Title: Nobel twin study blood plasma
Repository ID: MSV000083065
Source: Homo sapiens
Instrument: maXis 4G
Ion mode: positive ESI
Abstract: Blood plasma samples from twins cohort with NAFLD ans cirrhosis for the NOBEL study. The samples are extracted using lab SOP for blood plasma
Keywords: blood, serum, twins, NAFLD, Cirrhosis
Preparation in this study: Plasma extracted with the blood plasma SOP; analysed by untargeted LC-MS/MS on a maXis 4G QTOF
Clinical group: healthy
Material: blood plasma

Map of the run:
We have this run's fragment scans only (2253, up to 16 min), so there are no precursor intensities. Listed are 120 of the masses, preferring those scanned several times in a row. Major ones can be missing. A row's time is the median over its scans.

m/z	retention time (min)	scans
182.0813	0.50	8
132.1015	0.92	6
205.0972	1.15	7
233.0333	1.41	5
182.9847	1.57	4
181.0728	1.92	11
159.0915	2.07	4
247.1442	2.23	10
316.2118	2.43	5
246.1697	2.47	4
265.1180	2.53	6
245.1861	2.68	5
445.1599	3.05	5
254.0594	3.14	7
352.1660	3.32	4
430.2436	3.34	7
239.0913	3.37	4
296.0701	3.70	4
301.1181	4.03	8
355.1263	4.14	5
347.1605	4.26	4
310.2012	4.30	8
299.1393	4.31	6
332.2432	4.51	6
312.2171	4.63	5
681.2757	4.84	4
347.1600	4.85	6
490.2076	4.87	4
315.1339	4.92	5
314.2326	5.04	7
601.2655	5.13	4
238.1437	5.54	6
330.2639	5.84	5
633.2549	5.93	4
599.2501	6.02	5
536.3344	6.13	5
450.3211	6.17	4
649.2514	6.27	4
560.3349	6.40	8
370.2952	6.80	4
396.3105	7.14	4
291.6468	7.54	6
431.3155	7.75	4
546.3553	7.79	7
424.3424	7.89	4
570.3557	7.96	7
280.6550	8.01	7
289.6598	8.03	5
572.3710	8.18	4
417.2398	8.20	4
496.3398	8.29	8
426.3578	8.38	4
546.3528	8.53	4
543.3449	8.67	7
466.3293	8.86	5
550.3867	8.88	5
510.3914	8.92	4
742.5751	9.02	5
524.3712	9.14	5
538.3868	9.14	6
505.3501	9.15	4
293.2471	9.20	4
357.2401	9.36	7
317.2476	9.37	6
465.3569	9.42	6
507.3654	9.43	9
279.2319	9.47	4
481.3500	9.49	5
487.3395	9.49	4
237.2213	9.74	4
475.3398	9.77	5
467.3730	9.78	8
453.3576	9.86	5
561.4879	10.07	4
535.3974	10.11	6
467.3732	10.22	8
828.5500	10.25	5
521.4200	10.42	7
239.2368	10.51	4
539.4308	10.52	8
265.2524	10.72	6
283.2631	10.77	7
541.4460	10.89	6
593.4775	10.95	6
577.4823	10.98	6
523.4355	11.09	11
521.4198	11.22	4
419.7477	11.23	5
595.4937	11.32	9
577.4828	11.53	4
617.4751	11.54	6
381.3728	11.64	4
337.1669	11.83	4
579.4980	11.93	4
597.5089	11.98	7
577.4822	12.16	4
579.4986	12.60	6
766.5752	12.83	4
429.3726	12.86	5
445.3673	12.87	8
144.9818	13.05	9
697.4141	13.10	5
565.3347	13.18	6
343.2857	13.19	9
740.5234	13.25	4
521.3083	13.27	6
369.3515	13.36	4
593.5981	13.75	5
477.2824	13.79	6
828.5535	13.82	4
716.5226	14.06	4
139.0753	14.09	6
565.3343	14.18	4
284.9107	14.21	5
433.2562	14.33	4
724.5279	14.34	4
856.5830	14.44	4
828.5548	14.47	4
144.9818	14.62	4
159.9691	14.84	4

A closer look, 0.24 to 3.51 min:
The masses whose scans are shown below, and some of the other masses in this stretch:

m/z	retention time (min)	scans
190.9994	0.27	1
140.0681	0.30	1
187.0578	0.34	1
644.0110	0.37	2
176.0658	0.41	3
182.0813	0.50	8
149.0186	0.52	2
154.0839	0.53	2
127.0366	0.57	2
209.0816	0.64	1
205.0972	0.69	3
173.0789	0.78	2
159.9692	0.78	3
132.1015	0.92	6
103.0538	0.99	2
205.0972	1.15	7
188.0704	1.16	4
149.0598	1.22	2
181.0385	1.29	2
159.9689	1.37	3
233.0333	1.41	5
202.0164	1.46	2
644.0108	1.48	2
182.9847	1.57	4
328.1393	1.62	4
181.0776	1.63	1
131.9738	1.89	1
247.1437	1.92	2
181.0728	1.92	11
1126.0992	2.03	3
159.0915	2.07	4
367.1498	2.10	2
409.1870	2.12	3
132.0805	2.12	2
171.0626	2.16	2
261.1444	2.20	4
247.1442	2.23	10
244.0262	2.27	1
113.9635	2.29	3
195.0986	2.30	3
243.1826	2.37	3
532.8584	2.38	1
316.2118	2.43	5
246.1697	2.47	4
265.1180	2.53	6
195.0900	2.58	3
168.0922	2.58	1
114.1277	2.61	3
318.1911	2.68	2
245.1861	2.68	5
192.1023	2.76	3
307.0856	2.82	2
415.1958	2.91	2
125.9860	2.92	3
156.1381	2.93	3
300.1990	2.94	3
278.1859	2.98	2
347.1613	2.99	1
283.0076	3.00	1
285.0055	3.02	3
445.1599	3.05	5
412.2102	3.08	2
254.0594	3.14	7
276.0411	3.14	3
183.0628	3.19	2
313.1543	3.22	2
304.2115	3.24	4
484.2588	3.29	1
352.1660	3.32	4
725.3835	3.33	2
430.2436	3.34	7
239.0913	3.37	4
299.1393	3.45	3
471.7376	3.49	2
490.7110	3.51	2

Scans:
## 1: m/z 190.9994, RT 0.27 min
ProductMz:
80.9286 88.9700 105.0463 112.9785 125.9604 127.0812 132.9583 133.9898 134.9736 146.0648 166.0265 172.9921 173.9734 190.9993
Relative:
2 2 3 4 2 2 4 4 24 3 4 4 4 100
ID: Likely inorganic or metal-containing ion. Confidence 0.65.

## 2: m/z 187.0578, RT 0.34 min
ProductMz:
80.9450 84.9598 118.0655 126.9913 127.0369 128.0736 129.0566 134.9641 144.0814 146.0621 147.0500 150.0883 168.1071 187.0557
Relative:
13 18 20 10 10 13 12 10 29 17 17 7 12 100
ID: Losses from the precursor: C2H4O2 to 127.0369.

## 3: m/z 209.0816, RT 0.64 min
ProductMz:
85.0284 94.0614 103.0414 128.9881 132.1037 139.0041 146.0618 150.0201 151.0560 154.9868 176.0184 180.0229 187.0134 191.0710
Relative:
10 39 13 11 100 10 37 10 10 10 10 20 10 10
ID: Losses from the precursor: H2O to 191.0710. By mass alone: 85.0284 C4H5O2+.

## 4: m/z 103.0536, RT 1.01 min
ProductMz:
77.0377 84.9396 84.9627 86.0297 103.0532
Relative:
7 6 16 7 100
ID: Tentative composition C8H7+.

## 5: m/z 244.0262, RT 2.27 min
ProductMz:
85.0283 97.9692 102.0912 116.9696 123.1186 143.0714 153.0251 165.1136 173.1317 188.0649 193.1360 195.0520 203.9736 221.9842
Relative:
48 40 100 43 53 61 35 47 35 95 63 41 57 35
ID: Losses from the precursor: C6H10O4 to 97.9692. By mass alone: 85.0283 C4H5O2+.

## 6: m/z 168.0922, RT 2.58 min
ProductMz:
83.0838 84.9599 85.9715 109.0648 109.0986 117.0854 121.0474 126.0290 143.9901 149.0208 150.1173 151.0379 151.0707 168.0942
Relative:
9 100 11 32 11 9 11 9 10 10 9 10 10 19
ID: Unassigned.

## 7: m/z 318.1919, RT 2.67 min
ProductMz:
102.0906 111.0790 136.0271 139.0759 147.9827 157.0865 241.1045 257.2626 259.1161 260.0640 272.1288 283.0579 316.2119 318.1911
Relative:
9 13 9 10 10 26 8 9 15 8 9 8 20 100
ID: Tentative composition C15H28NO6+. A better scan would help confirm this.

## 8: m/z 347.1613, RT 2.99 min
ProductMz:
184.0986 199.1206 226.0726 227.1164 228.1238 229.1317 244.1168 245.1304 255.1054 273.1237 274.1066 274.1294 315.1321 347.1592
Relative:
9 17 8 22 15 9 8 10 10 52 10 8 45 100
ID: Tentative composition C18H23N2O5+. A better scan would help confirm this. Confidence 0.68.
Fragment ions:
- 347.1592 = precursor
- 315.1321 = C17H19N2O4+ (loss of CH4O)
- 274.1066 = C15H16NO4+ (loss of C3H7NO)
- 273.1237 = C15H17N2O3+ (loss of C3H6O2)
- 244.1168 = C11H18NO5+ (loss of C7H5N)
- 227.1164 = C14H15N2O+ (loss of C4H8O4)
- 226.0726 = C13H10N2O2+•
- 184.0986 = C12H12N2+•

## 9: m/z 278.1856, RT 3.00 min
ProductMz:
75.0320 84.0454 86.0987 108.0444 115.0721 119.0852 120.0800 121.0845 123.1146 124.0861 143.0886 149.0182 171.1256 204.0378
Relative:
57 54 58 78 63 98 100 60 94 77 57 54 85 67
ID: By mass alone: 124.0861 C6H10N3+, 120.0800 C8H10N+, 119.0852 C9H11+, 108.0444 C6H6NO+.

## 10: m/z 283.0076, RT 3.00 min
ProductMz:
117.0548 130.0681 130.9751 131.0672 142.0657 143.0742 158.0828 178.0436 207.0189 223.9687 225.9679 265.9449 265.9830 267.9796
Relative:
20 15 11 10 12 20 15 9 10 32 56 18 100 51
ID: Tentative composition C11H12BrN2O2+. Much of the strong signal is not assigned to this ion.

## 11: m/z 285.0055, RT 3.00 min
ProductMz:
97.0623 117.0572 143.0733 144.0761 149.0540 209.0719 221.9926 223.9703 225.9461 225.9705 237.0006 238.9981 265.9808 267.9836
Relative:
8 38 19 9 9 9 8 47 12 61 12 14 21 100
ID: Losses from the precursor: CH4S to 237.0006.

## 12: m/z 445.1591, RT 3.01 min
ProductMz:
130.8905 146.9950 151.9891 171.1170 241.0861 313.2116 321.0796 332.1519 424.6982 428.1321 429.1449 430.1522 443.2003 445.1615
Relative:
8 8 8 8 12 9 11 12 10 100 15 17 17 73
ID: Losses from the precursor: NH3 to 428.1321. By mass alone: 171.1170 C13H15+.

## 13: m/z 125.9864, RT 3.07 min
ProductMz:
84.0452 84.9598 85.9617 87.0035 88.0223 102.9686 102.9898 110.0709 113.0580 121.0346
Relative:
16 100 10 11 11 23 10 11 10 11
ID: Likely inorganic or metal-containing ion. Confidence 0.80.

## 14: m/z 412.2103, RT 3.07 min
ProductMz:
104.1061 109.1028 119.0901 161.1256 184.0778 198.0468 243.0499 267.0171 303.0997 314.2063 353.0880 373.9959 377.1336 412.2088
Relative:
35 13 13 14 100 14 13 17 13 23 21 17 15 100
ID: Tentative composition C17H35NO8P+. A better scan would help confirm this.

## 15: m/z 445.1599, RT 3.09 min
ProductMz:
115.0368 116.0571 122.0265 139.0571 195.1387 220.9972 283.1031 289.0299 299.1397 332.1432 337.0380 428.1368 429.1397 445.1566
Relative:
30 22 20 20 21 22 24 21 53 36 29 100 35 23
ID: No annotation.

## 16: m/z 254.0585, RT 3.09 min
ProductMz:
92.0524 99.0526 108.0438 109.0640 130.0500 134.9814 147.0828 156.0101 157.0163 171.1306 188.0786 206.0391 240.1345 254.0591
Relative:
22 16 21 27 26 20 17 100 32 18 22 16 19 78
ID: Likely formula C10H11N3O3S ([M+H]+, ion C10H12N3O3S+).

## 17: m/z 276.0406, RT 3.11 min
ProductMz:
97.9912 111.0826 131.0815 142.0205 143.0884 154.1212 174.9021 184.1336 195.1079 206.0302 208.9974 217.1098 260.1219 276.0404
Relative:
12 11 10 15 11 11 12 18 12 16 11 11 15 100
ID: Elutes with scan 16, and together they fit one molecule, C10H11N3O3S, as [M+H]+ there and [M+Na]+ here. So this ion is probably C10H11N3NaO3S+.

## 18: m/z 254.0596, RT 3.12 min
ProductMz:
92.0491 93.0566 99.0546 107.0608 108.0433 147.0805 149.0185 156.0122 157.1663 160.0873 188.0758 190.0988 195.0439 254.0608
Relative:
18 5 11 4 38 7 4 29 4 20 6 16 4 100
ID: By mass alone: 107.0608 C6H7N2+, 99.0546 C4H7N2O+, 92.0491 C6H6N+.

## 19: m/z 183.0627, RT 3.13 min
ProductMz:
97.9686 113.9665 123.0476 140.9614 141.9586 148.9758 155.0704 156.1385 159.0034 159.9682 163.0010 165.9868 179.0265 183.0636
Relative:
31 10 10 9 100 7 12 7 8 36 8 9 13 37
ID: Likely inorganic or metal-containing ion. A better scan would help confirm this. Confidence 0.78.

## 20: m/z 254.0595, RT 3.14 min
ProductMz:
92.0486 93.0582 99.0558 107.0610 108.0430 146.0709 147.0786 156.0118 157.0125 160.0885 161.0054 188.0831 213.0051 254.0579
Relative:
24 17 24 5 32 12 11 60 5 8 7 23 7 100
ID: Likely formula C10H11N3O3S ([M+H]+, ion C10H12N3O3S+). Confidence 0.93. Class: Benzene and substituted derivatives. A better scan would help confirm this.
Fragment ions:
- 254.0579 = precursor
- 161.0054 = C9H5OS+ (loss of CH7N3O2)
- 156.0118 = C6H6NO2S+ (loss of C4H6N2O)
- 147.0786 = C8H9N3+•
- 146.0709 = C8H8N3+ (loss of C2H4O3S)
- 107.0610 = C6H7N2+ (loss of C4H5NO3S)
- 99.0558 = C4H7N2O+ (loss of C6H5NO2S)
- 92.0486 = C6H6N+ (loss of C4H6N2O3S)

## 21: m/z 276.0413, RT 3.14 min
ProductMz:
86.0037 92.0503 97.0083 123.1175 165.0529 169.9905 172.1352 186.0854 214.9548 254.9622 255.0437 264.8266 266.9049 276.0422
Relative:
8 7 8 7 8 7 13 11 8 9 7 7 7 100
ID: Comes out with scan 16, and together they fit one molecule, C10H11N3O3S, as [M+H]+ there and [M+Na]+ here. That would make the ion C10H11N3NaO3S+.

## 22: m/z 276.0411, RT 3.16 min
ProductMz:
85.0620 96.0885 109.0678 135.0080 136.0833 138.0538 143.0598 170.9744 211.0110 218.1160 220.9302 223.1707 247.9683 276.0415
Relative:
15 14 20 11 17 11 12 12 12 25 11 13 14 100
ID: Elutes with scan 16, and the two masses fit one molecule, C10H11N3O3S, as [M+H]+ there and [M+Na]+ here. So this ion is probably C10H11N3NaO3S+.

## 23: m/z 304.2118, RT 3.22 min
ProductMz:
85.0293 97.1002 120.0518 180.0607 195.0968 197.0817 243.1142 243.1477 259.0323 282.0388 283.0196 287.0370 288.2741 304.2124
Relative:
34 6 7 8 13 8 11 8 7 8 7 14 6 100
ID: The ion is C15H30NO5+. A better scan would help confirm this.

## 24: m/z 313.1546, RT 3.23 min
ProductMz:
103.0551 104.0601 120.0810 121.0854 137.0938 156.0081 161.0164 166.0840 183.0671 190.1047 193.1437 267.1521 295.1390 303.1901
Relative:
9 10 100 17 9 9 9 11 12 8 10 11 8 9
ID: Tentatively Phe-Phe, NC(Cc1ccccc1)C(=O)NC(Cc1ccccc1)C(=O)O or a related isomer (C18H20N2O3, [M+H]+). Confidence 0.56. Class: Carboxylic acids and derivatives.
Fragment ions:
- 183.0671 = C12H9NO+•
- 120.0810 = C8H10N+ (loss of C10H11NO3)

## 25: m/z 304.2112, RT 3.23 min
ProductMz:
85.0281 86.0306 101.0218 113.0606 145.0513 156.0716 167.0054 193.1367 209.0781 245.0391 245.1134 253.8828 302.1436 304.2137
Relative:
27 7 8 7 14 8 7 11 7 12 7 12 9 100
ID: By mass alone: 85.0281 C4H5O2+.

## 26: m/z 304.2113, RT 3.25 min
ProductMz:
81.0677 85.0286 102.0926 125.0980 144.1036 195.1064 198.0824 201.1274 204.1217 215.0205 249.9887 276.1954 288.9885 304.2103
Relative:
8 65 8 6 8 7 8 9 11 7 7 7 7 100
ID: Tentatively the lipid CAR 8:0;O (C15H29NO5, [M+H]+). Confidence 0.58.
Fragment ions:
- 304.2103 = precursor
- 204.1217 = C9H18NO4+ (loss of C6H12O)
- 201.1274 = C14H17O+
- 85.0286 = C4H5O2+

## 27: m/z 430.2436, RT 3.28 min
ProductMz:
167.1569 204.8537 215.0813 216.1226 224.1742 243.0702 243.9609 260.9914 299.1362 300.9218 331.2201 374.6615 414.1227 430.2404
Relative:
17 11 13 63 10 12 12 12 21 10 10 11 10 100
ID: Tentative composition C21H36NO8+. A better scan would help confirm this.

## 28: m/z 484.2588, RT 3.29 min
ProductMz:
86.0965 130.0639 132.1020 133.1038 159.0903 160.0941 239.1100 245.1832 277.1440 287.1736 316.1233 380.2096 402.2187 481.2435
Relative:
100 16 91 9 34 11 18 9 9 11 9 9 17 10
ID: By mass alone: 132.1020 C6H14NO2+, 86.0965 C5H12N+.

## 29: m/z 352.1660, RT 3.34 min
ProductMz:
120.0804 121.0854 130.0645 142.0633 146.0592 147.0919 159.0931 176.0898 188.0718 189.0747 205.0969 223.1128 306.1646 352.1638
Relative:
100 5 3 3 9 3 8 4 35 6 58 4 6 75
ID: Tentatively H-phe-trp-oh, NC(Cc1ccccc1)C(=O)NC(Cc1c[nH]c2ccccc12)C(=O)O or a related isomer (C20H21N3O3, [M+H]+). Confidence 0.65. Class: Carboxylic acids and derivatives.
Fragment ions:
- 352.1638 = precursor
- 205.0969 = C11H13N2O2+ (loss of C9H9NO)
- 146.0592 = C9H8NO+
- 120.0804 = C8H10N+

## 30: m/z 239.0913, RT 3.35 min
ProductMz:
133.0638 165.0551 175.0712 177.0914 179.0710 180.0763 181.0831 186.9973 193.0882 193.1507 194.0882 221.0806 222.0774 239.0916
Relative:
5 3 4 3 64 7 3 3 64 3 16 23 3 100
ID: The ion is C12H15O5+. A better scan would help confirm this.

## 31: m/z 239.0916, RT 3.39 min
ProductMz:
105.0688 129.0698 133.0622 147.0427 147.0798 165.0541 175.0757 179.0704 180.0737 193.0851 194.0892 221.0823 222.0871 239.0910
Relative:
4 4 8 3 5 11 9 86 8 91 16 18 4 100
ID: Likely formula C12H14O5 ([M+H]+, ion C12H15O5+). Confidence 0.77.
Candidates for C12H14O5 [M+H]+, with the chance of each:
- 3-carboxy-4-methyl-5-propylene-2-furanpropanoic acid, CC=Cc1oc(CCC(=O)O)c(C(=O)O)c1C, p=31%
- 3,4-dimethyl-5-carboxyethyl-2-furanacrylic acid, Cc1c(C=CC(=O)O)oc(CCC(=O)O)c1C, p=5%
- other, p=64%
Fragment ions:
- 239.0910 = precursor
- 193.0851 = C11H13O3+ (loss of CH2O2)
- 179.0704 = C10H11O3+ (loss of C2H4O2)
- 175.0757 = C11H11O2+ (loss of CH2O2 + H2O)
- 165.0541 = C9H9O3+ (loss of C3H6O2)
- 147.0798 = C10H11O+ (loss of C2H4O4)
- 129.0698 = C10H9+ (loss of C2H6O5)

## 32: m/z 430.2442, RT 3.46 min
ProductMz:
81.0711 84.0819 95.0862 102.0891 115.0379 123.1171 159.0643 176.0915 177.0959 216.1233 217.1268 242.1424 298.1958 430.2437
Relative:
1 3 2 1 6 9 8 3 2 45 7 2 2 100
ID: Tentative composition C21H36NO8+. A better scan would help confirm this. Confidence 0.77.
Fragment ions:
- 430.2437 = precursor
- 216.1233 = C10H18NO4+
- 176.0915 = C7H14NO4+
- 159.0643 = C7H11O4+
- 123.1171 = C9H15+
- 115.0379 = C5H7O3+

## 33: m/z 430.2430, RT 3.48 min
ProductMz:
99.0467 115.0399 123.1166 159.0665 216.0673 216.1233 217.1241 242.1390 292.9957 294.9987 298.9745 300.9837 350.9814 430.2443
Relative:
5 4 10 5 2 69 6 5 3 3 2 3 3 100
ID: Tentative composition C21H36NO8+. A better scan would help confirm this. Confidence 0.79.
Fragment ions:
- 430.2443 = precursor
- 242.1390 = C12H20NO4+ (loss of C9H16O4)
- 216.1233 = C10H18NO4+
- 123.1166 = C9H15+

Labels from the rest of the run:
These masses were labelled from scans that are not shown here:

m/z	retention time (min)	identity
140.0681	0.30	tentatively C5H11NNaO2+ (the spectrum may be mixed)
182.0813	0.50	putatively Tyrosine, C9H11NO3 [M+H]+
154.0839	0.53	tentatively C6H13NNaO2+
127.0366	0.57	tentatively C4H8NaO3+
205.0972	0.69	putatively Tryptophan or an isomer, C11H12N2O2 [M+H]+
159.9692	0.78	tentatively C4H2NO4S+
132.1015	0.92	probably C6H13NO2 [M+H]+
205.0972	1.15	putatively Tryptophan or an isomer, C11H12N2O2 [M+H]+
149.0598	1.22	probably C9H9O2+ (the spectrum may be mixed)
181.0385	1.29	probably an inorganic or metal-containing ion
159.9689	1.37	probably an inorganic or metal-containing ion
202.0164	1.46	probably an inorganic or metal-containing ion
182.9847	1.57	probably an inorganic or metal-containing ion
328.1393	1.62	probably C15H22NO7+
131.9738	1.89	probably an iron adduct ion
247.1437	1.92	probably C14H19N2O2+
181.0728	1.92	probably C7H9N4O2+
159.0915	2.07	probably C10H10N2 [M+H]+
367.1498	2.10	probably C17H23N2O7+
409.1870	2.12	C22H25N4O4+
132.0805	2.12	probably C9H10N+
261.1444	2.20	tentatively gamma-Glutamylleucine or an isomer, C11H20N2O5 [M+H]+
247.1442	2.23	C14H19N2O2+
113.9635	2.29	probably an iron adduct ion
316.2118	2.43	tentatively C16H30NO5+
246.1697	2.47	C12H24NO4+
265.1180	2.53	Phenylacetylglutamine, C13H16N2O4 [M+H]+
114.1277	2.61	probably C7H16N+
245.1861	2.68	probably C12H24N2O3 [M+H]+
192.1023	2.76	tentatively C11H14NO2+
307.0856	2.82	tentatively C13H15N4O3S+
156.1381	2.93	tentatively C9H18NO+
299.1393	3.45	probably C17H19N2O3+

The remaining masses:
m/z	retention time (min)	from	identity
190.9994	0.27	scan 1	probably an inorganic or metal-containing ion
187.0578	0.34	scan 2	unknown
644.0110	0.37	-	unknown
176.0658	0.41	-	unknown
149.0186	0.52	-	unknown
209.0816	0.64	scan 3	unknown
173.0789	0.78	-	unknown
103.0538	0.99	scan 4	tentatively C8H7+
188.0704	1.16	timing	probably [M+H-NH3]+ of the molecule that gives 205.0972 (putatively Tryptophan or an isomer)
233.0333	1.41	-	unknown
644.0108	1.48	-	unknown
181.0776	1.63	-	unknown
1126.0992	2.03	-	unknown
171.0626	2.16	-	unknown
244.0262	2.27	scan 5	unknown
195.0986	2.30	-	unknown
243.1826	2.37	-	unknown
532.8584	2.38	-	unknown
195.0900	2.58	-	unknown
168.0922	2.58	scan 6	unknown
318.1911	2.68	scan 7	tentatively C15H28NO6+
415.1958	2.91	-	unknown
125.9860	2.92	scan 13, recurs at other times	probably an inorganic or metal-containing ion (perhaps background, or a peak's tail)
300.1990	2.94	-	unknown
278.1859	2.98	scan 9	unknown
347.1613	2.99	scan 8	tentatively C18H23N2O5+
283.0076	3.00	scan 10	tentatively C11H12BrN2O2+ (the spectrum may be mixed)
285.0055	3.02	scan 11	unknown
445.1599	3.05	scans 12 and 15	unknown
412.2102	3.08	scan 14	tentatively C17H35NO8P+
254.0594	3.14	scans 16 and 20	probably C10H11N3O3S [M+H]+
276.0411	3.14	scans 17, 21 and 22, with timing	probably [M+Na]+ of the molecule that gives 254.0594 (C10H11N3O3S)
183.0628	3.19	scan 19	probably an inorganic or metal-containing ion
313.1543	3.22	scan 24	tentatively Phe-Phe or an isomer, C18H20N2O3 [M+H]+
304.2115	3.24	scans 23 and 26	tentatively CAR 8:0;O, C15H29NO5 [M+H]+
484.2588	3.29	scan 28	unknown
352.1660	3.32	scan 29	tentatively H-phe-trp-oh or an isomer, C20H21N3O3 [M+H]+
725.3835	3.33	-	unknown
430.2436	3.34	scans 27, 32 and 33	tentatively C21H36NO8+
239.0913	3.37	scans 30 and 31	probably C12H14O5 [M+H]+
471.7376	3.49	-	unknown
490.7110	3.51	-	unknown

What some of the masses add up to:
- At 1.15 min, 2 masses probably come from one molecule, putatively Tryptophan or an isomer (C11H12N2O2): 205.0972 [M+H]+ and 188.0704 [M+H-NH3]+.
- At 3.14 min, 2 masses probably come from one molecule, C10H11N3O3S: 254.0594 [M+H]+ and 276.0411 [M+Na]+.